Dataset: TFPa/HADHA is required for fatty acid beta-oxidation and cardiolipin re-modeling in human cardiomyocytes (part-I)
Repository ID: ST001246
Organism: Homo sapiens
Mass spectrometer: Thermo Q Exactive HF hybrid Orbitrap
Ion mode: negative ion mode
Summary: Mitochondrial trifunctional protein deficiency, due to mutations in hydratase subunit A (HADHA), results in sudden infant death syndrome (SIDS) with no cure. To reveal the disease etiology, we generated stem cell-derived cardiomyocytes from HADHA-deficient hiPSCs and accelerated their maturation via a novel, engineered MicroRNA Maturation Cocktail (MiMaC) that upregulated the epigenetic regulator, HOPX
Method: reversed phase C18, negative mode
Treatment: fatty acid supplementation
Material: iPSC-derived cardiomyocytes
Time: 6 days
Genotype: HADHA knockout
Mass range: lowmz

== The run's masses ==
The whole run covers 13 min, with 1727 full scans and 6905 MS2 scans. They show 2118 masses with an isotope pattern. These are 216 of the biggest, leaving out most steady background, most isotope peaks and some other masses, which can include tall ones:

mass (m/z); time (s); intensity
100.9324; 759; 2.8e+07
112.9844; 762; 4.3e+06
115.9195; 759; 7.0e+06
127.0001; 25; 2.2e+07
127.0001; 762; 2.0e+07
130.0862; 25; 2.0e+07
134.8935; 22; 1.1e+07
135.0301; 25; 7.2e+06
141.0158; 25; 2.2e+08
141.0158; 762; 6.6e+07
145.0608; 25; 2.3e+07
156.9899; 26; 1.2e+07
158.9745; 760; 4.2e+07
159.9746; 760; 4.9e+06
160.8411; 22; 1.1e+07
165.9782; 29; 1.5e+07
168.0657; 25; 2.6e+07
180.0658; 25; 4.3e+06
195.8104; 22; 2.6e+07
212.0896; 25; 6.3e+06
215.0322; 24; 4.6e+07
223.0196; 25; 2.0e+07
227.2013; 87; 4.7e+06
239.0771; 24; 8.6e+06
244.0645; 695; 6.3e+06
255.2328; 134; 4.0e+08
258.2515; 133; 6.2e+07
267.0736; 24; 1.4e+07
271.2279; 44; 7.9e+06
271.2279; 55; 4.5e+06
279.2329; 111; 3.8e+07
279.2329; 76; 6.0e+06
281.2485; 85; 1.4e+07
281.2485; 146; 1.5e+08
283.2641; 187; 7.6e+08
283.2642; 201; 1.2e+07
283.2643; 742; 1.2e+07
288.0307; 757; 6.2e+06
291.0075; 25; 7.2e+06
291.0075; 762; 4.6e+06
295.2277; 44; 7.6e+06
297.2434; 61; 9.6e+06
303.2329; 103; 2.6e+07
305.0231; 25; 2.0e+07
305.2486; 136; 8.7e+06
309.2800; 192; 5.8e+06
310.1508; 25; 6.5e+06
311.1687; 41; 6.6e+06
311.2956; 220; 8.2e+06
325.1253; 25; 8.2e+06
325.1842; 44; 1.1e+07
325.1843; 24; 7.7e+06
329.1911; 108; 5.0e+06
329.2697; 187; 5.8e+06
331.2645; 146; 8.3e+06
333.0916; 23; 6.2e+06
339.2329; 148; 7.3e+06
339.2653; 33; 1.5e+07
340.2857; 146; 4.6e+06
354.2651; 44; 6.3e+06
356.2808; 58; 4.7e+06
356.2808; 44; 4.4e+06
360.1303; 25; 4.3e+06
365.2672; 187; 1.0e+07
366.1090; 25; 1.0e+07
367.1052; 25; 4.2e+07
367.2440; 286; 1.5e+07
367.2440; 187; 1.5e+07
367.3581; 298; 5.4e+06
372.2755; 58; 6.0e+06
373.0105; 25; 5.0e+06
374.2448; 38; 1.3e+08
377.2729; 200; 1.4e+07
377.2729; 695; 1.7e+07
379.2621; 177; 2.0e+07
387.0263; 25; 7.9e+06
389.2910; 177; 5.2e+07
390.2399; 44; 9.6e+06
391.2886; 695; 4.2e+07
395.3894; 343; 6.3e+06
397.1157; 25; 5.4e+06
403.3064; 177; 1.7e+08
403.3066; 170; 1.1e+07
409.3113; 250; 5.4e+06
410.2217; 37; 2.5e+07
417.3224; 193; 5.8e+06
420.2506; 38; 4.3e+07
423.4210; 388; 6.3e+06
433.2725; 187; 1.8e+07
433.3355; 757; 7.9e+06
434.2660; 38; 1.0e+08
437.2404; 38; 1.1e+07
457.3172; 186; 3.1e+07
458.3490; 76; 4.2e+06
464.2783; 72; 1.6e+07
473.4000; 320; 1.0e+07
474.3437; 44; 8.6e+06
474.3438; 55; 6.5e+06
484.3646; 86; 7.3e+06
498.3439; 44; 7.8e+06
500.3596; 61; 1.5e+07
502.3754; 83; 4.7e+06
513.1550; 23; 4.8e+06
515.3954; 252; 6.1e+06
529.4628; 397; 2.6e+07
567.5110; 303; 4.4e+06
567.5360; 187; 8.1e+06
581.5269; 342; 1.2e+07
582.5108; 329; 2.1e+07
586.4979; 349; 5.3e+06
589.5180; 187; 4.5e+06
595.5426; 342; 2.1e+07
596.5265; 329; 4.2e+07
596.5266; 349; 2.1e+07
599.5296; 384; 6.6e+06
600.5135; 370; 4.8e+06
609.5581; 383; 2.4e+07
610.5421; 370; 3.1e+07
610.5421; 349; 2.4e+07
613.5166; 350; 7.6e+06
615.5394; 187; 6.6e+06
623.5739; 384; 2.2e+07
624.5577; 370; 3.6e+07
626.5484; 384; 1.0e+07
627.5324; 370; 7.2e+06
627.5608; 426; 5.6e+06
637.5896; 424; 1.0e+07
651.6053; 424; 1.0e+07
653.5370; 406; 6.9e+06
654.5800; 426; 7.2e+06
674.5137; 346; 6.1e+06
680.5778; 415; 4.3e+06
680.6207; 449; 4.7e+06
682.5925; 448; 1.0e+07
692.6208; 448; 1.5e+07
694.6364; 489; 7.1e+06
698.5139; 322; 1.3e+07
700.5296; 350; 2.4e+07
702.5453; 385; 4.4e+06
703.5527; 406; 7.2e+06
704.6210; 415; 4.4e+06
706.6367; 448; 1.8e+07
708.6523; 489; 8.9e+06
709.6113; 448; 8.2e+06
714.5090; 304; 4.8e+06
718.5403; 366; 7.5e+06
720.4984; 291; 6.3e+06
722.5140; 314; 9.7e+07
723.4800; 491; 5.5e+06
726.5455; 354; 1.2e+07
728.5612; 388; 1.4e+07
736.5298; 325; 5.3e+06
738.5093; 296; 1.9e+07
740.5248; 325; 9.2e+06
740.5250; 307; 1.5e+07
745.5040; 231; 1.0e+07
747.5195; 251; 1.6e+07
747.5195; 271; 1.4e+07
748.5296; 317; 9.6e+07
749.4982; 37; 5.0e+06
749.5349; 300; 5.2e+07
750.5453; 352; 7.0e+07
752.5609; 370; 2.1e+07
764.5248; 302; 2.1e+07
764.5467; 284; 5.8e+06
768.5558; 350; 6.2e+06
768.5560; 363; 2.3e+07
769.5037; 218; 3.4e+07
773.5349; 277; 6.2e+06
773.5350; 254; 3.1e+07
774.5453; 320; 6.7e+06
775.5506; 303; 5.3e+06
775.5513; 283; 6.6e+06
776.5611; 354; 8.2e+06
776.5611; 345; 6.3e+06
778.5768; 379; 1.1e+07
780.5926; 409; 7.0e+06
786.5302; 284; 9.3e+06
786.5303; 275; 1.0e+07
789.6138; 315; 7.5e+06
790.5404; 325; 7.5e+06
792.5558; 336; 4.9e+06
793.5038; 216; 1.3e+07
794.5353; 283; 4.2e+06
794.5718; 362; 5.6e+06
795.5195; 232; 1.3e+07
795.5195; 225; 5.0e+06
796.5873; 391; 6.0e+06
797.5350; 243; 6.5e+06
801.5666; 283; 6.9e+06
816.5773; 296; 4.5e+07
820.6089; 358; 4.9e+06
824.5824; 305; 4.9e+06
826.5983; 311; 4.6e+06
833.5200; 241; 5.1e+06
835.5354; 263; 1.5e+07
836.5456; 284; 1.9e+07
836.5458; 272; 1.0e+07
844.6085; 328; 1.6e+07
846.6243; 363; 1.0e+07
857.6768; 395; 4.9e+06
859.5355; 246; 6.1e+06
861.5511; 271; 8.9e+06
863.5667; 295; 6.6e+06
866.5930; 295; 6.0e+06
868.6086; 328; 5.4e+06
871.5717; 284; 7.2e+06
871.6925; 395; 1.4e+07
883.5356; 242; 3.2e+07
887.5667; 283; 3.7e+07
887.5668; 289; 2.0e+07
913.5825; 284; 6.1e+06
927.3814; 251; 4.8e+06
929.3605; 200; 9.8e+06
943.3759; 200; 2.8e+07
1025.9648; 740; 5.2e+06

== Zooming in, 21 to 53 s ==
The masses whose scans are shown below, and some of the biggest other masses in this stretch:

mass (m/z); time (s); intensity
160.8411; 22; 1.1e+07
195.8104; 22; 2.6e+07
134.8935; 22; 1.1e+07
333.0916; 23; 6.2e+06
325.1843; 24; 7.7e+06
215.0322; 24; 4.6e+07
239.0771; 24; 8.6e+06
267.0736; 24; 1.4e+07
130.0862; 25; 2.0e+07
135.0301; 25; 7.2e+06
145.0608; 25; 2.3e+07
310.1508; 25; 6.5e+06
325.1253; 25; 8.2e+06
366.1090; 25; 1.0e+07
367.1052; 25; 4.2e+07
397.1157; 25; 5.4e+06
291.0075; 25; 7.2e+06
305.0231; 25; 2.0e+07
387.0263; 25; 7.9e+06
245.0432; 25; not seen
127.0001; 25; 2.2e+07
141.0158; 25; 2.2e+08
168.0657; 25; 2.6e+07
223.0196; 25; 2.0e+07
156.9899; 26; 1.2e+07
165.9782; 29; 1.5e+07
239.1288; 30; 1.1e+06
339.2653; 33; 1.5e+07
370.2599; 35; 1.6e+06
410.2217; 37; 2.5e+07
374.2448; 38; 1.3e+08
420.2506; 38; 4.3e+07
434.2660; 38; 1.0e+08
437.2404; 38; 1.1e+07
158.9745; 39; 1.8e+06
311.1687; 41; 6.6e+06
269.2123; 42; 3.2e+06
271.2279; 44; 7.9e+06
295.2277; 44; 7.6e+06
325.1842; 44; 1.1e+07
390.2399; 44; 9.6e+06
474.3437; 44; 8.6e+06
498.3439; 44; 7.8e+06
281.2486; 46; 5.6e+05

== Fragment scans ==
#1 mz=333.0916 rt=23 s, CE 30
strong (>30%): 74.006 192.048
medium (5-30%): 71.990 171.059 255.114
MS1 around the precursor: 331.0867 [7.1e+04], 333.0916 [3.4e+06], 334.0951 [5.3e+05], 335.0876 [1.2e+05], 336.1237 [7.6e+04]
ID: [M-H]- of C16H18N2O4S: Penicillin G, CC1(C)SC2C(NC(=O)Cc3ccccc3)C(=O)N2C1C(=O)O, or an isomer much like it. Likely class: Peptidomimetics.
Fragment ions: 171.059: C7H11N2OS- (C9H6O3 lost) | 192.048: C10H10NOS- (C6H7NO3 lost) | 255.114: C15H15N2O2- (CH2O2S lost)

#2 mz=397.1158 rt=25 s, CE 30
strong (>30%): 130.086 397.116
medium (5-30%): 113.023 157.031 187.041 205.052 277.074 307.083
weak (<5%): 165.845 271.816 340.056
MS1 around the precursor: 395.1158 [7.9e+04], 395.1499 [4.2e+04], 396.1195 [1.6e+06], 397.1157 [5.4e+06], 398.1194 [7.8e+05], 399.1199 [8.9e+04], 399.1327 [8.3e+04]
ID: Candidate ion formulas, none certain: C19H17N4O6- 0.27. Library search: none.

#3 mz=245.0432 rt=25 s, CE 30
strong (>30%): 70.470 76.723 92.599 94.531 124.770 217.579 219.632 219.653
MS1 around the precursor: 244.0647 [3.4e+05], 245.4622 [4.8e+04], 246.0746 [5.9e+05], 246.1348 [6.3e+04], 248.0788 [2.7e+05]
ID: Tentative composition C6H14O8P-. This scan alone may not settle the call. Some main peaks are unassigned, so the spectrum may be mixed.

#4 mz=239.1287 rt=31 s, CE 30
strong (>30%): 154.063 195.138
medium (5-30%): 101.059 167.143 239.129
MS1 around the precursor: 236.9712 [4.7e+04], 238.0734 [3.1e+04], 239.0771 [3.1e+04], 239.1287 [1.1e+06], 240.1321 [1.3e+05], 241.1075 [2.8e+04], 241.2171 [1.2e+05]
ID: Likely formula C13H20O4 ([M-H]-, ion C13H19O4-).
Structure candidates for C13H20O4 [M-H]-, most likely first: CC(C)CC(=O)C1=C(O)C(CC(C)C)OC1=O, p=7% | CC(C)(C)C(=O)C1(O)OC(=O)C=C1C(C)(C)C (in silico), p=7% | not listed, p=86%
Fragment ions: 154.063: C8H10O3-• | 167.143: C11H19O- (C2O3 lost) | 195.138: C12H19O2- (CO2 lost) | 239.129: C13H19O4- precursor

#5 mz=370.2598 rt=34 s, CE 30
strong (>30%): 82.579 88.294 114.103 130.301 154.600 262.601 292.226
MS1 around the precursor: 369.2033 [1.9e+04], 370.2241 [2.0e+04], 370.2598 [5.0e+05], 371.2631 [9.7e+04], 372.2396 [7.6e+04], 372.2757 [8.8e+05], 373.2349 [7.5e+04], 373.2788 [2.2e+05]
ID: Tentative composition C20H36NO5-. This ion alone may not settle the call. Some main peaks are unassigned, so the spectrum may be mixed.

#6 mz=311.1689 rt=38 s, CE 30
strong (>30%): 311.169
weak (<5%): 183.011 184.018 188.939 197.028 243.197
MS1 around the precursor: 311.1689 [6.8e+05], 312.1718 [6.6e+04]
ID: Likely formula C17H28O3S ([M-H]-, ion C17H27O3S-).

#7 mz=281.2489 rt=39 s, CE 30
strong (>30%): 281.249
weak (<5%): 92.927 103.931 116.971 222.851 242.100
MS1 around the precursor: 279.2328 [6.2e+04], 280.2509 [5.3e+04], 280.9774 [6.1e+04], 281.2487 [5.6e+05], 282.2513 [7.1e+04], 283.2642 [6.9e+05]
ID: Tentative composition C18H33O2-.

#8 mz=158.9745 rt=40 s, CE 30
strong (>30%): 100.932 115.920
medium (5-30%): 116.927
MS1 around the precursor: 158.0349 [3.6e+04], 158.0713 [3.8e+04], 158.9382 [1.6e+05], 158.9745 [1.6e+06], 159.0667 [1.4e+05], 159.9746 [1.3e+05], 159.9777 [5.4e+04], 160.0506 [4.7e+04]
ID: Likely inorganic or metal-containing ion.

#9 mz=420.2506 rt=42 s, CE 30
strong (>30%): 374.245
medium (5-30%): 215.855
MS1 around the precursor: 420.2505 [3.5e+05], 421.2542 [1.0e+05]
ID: Tentative composition C22H34N3O5-. This scan alone may not settle the call.
Fragment ions: 374.245: C21H32N3O3- (CH2O2 lost)

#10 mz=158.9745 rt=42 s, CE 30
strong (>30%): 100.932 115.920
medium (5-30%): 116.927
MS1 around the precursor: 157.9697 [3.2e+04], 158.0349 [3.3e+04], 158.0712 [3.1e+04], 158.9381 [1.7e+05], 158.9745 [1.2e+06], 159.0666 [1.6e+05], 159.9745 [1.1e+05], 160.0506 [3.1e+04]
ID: Likely inorganic or metal-containing ion.

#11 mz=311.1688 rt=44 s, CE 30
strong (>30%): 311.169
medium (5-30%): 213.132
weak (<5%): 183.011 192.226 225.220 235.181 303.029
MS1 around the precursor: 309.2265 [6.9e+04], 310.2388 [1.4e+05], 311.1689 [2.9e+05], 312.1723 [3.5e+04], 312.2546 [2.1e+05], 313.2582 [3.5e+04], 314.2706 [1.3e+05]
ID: Likely formula C17H28O3S ([M-H]-, ion C17H27O3S-). Likely class: Benzene and substituted derivatives. This scan alone may not settle the call.
Structure candidates for C17H28O3S [M-H]-, most likely first: 4-undecan-2-ylbenzenesulfonic acid, CCCCCCCCCC(C)c1ccc(S(=O)(=O)O)cc1, p=17% | not listed, p=83%
Fragment ions: 213.132: C12H21OS- (C5H6O2 lost) | 311.169: C17H27O3S- precursor

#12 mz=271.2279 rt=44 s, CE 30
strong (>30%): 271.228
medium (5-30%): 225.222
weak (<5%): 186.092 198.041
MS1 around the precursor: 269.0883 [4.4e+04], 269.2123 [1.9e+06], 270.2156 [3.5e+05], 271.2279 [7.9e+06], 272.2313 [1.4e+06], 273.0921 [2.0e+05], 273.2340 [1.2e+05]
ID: The ion is C16H31O3-. Likely class: Fatty Acyls.
Fragment ions: 225.222: C15H29O- (CH2O2 lost) | 271.228: C16H31O3- precursor

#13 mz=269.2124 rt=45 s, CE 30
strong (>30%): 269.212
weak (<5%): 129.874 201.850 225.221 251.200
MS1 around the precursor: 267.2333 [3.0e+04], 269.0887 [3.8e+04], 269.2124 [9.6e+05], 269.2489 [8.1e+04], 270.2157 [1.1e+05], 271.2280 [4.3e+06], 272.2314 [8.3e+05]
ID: Tentative composition C16H29O3-. This scan alone may not settle the call.

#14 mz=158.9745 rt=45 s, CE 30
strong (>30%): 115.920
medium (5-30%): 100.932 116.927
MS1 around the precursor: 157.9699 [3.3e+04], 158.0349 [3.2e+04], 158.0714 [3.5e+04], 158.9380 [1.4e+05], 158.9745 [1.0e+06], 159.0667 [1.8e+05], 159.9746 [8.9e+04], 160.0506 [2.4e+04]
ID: Likely inorganic or metal-containing ion.

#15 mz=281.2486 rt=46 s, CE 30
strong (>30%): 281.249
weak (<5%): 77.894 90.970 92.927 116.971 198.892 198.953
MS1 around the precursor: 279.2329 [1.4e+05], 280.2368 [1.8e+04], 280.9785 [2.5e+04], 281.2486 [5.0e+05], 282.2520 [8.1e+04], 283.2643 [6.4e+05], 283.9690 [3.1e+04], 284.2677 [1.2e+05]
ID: Likely inorganic or metal-containing ion.

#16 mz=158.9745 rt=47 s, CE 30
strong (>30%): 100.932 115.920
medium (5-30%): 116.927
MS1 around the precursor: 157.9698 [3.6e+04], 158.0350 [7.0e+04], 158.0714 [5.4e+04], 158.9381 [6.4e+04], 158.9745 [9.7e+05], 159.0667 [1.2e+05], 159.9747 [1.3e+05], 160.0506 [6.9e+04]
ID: Likely inorganic or metal-containing ion.

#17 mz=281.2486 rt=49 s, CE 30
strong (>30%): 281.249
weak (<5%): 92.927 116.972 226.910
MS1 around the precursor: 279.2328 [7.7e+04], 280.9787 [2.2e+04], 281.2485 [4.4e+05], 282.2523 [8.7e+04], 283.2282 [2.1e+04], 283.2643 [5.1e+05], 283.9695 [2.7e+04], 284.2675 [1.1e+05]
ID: Tentative composition C18H33O2-.

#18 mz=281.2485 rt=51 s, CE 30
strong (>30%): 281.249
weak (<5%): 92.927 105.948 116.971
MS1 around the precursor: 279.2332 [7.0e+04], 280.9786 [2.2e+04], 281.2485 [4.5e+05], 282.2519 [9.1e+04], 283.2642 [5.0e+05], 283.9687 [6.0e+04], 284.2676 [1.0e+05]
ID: Likely inorganic or metal-containing ion. This scan alone may not settle the call.

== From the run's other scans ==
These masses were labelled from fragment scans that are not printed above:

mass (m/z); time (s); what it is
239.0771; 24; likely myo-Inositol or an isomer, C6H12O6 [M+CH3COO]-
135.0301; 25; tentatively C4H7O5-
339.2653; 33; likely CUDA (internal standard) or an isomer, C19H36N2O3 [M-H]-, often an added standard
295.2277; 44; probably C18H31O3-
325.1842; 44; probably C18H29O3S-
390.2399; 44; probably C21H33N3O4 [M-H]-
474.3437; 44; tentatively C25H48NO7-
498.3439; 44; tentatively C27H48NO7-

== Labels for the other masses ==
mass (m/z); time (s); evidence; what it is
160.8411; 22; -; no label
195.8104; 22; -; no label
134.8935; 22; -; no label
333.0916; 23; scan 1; Penicillin G or an isomer, C16H18N2O4S [M-H]-
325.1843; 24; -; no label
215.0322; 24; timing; probably [M+Cl]- of the molecule that gives 239.0771 (likely myo-Inositol or an isomer)
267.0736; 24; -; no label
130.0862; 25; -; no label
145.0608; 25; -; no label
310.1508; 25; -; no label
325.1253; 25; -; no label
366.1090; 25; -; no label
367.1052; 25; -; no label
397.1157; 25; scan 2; no label
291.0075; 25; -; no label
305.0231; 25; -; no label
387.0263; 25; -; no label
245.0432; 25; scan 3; tentatively C6H14O8P- (the spectrum may be mixed) (not in the survey scan, so doubtful)
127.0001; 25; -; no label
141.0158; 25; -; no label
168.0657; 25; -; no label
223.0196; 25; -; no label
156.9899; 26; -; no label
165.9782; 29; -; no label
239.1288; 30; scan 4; probably C13H20O4 [M-H]-
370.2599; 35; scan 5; tentatively C20H36NO5- (the spectrum may be mixed)
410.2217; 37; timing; probably [M+Cl]- of the molecule that gives 420.2506 (tentatively C21H33N3O3)
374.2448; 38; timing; probably [M-H]- of the molecule that gives 420.2506 (tentatively C21H33N3O3)
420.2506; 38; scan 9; tentatively C22H34N3O5-, which with 374.2448, 434.2660, 410.2217 and 437.2404 fits [M+HCOO]- of C21H33N3O3
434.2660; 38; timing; probably [M+CH3COO]- of the molecule that gives 420.2506 (tentatively C21H33N3O3)
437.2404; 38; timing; probably [M+NO3]- of the molecule that gives 420.2506 (tentatively C21H33N3O3)
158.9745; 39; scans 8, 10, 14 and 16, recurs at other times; probably an inorganic or metal-containing ion (perhaps background, or a peak's tail)
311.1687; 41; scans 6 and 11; probably C17H28O3S [M-H]-
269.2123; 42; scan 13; tentatively C16H29O3-
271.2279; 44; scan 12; C16H31O3-
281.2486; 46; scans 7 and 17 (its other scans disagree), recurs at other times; tentatively C18H33O2- (perhaps background, or a peak's tail)

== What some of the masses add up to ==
- At 24 s, 2 masses probably come from one molecule, likely myo-Inositol or an isomer (C6H12O6): 239.0771 [M+CH3COO]- and 215.0322 [M+Cl]-.
- At 38 s, 5 masses probably come from one molecule, C21H33N3O3: 420.2506 [M+HCOO]-, 374.2448 [M-H]-, 434.2660 [M+CH3COO]-, 410.2217 [M+Cl]- and 437.2404 [M+NO3]-.